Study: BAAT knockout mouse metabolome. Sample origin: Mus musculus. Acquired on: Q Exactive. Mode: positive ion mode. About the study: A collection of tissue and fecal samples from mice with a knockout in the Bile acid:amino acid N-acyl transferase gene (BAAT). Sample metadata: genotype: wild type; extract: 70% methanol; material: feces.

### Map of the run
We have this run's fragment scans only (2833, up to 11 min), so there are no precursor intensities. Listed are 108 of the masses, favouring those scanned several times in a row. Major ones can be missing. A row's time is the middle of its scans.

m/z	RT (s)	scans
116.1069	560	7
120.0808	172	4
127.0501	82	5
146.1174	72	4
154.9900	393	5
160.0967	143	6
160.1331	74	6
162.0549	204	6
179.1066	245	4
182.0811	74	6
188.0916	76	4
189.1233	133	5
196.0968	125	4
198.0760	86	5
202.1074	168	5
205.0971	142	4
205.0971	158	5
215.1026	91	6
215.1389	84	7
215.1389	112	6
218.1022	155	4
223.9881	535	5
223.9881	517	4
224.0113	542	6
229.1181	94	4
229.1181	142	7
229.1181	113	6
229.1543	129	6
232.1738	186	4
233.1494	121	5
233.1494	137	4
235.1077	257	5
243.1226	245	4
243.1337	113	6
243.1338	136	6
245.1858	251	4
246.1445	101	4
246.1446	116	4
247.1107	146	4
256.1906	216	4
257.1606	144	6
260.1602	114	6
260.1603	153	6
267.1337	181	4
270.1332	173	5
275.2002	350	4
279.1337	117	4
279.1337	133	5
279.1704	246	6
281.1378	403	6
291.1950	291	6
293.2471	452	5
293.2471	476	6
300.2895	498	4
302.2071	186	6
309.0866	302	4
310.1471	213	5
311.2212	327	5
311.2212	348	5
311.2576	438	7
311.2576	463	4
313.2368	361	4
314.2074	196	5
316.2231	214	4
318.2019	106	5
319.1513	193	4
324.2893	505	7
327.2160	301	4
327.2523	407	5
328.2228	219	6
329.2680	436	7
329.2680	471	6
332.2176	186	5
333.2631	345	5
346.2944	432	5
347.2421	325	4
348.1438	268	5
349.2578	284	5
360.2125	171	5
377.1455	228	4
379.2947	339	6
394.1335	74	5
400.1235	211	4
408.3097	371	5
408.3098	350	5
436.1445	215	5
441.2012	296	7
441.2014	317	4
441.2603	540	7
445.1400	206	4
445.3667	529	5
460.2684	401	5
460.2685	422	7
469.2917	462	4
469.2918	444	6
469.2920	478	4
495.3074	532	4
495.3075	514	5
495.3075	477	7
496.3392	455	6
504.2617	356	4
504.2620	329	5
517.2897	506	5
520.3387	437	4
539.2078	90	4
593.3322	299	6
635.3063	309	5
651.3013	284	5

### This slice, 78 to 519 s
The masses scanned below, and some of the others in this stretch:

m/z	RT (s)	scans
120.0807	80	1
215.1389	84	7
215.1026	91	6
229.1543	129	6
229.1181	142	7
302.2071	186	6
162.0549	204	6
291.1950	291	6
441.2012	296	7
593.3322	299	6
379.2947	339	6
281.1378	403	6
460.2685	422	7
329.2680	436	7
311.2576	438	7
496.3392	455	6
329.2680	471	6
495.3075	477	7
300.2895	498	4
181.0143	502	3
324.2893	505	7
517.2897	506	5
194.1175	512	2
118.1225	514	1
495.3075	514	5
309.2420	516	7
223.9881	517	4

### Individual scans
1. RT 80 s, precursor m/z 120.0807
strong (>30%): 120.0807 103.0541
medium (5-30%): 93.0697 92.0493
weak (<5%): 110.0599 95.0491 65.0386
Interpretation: Neutral formula C8H11NO ([M+H-H2O]+); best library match Phenylethanolamine, SMILES NCC(O)c1ccccc1.
Assigned peaks: 93.0697 C7H9+ (loss of HCN); 103.0541 C8H7+ (loss of NH3); 120.0807 precursor

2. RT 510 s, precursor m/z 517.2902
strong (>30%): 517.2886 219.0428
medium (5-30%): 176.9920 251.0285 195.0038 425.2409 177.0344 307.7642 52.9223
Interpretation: Tentative composition C24H47NaO8P+. A better scan would help confirm this.

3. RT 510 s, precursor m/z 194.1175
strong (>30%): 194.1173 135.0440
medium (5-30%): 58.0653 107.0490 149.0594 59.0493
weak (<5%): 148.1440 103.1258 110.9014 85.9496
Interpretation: Tentatively (4-carboxyphenyl)methyl-trimethylazanium, C[N+](C)(C)Cc1ccc(C(=O)O)cc1 (C11H16NO2, [M]+). Estimated probability 0.56.
Assigned peaks: 58.0653 C3H8N+ (loss of C8H8O2); 59.0493 C3H7O+ (loss of C8H9NO); 107.0490 C7H7O+ (loss of C4H9NO); 135.0440 C8H7O2+ (loss of C3H9N); 149.0594 C9H9O2+ (loss of C2H7N); 194.1173 precursor
Possible structures for C11H16NO2 [M]+ (probability): (4-carboxyphenyl)methyl-trimethylazanium, C[N+](C)(C)Cc1ccc(C(=O)O)cc1, p=56%; (3-carboxyphenyl)methyl-trimethylazanium, C[N+](C)(C)Cc1cccc(C(=O)O)c1, p=6%; not listed, p=38%

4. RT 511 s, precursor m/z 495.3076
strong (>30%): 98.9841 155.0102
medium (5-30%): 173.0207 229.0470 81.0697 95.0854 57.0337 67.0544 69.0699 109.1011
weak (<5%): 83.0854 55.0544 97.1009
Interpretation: C24H48O8P+; most likely C24H47O8P as [M+H]+. No structure assigned. Estimated probability 0.99.
Assigned peaks: 55.0544 C4H7+; 57.0337 C3H5O+; 67.0544 C5H7+; 69.0699 C5H9+; 81.0697 C6H9+; 83.0854 C6H11+; 95.0854 C7H11+; 97.1009 C7H13+; 98.9841 H4O4P+; 109.1011 C8H13+; 155.0102 C3H8O5P+; 173.0207 C3H10O6P+; 229.0470 C6H14O7P+

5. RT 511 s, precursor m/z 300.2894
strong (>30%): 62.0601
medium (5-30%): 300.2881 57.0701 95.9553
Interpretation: [M+H]+ of C18H37NO2; probably Palmitoylethanolamide, CCCCCCCCCCCCCCCC(=O)NCCO or a near isomer. Estimated probability 0.81. Likely class: Organonitrogen compounds.
Assigned peaks: 57.0701 C4H9+; 62.0601 C2H8NO+; 300.2881 precursor
Possible structures for C18H37NO2 [M+H]+ (probability): Palmitoylethanolamide, CCCCCCCCCCCCCCCC(=O)NCCO, p=44%; not listed, p=56%

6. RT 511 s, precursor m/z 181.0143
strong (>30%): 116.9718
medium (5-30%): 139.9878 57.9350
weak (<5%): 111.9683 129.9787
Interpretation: Reads as inorganic or metal-containing ion. Estimated probability 0.80.

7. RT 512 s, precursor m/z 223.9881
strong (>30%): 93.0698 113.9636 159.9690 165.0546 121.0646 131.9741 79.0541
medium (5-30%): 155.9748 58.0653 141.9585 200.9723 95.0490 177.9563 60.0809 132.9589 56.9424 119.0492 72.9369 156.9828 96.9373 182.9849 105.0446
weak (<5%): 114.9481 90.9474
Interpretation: Reads as inorganic or metal-containing ion. Estimated probability 0.80.

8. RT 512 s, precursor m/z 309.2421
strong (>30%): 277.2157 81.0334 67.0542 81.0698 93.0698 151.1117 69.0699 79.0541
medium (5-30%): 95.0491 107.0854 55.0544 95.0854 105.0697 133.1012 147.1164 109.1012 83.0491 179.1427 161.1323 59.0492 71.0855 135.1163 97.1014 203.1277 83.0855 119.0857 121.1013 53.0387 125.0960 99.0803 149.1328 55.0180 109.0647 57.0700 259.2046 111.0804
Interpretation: Tentatively the lipid FA 18:3;O methyl ester (C19H32O3, [M+H]+). Estimated probability 0.63.
Assigned peaks: 53.0387 C4H5+; 55.0180 C3H3O+; 55.0544 C4H7+; 57.0700 C4H9+; 59.0492 C3H7O+; 67.0542 C5H7+; 69.0699 C5H9+; 71.0855 C5H11+; 79.0541 C6H7+; 81.0334 C5H5O+; 81.0698 C6H9+; 83.0491 C5H7O+; 83.0855 C6H11+; 93.0698 C7H9+; 95.0491 C6H7O+; 95.0854 C7H11+; 97.1014 C7H13+; 99.0803 C6H11O+; 105.0697 C8H9+; 107.0854 C8H11+; 109.0647 C7H9O+; 109.1012 C8H13+; 111.0804 C7H11O+ (loss of C12H22O2); 119.0857 C9H11+ (loss of C10H22O3); 121.1013 C9H13+ (loss of C10H20O3); 125.0960 C8H13O+ (loss of C11H20O2); 133.1012 C10H13+ (loss of C9H20O3); 135.1163 C10H15+ (loss of C9H18O3); 147.1164 C11H15+ (loss of C8H18O3); 149.1328 C11H17+ (loss of C8H16O3); 151.1117 C10H15O+ (loss of C9H18O2); 161.1323 C12H17+ (loss of C7H16O3); 179.1427 C12H19O+ (loss of C7H14O2); 259.2046 C18H27O+; 277.2157 C18H29O2+ (loss of CH4O)

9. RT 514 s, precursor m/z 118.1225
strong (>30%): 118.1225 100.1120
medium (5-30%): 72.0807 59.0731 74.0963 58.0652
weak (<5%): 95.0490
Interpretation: [M+H]+ of C6H15NO, probably N,N-Diethylethanolamine, CCN(CC)CCO. Estimated probability 0.88.
Assigned peaks: 58.0652 C3H8N+ (loss of C3H8O); 72.0807 C4H10N+ (loss of C2H6O); 74.0963 C4H12N+ (loss of C2H4O); 100.1120 C6H14N+ (loss of H2O); 118.1225 precursor
Possible structures for C6H15NO [M+H]+ (probability): N,N-Diethylethanolamine, CCN(CC)CCO, p=88%; not listed, p=12%

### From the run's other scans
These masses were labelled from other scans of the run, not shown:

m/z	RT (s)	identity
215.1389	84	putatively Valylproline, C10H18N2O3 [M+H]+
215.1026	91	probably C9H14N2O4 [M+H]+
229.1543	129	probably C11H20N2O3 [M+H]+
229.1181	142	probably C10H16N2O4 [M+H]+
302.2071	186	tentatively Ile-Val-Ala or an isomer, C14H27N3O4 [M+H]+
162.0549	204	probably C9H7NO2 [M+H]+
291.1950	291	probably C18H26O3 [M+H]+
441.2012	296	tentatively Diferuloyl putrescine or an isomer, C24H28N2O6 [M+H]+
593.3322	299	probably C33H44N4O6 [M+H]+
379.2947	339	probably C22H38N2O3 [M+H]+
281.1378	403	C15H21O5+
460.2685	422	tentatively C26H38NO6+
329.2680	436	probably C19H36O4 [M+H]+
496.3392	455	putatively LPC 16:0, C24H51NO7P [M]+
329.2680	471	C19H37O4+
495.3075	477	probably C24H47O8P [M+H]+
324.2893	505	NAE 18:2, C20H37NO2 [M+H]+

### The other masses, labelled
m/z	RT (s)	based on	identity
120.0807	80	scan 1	putatively Phenylethanolamine, C8H11NO [M+H-H2O]+
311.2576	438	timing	probably [M+H-H2O]+ of the molecule that gives 329.2680 (C19H36O4)
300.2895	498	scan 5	likely Palmitoylethanolamide or an isomer, C18H37NO2 [M+H]+
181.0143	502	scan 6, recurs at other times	probably an inorganic or metal-containing ion (perhaps background, or a peak's tail)
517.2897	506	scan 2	tentatively C24H47NaO8P+
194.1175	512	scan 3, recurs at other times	tentatively (4-carboxyphenyl)methyl-trimethylazanium, C11H16NO2 [M]+, usually a lab contaminant (perhaps background, or a peak's tail)
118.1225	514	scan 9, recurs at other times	likely N,N-Diethylethanolamine, C6H15NO [M+H]+, usually a lab contaminant (perhaps background, or a peak's tail)
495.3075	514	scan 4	probably C24H47O8P [M+H]+
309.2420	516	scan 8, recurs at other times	tentatively FA 18:3;O methyl ester, C19H32O3 [M+H]+ (perhaps background, or a peak's tail)
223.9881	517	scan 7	probably an inorganic or metal-containing ion

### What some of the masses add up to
- At 436 s, 2 masses probably come from one molecule, C19H36O4: 329.2680 [M+H]+ and 311.2576 [M+H-H2O]+.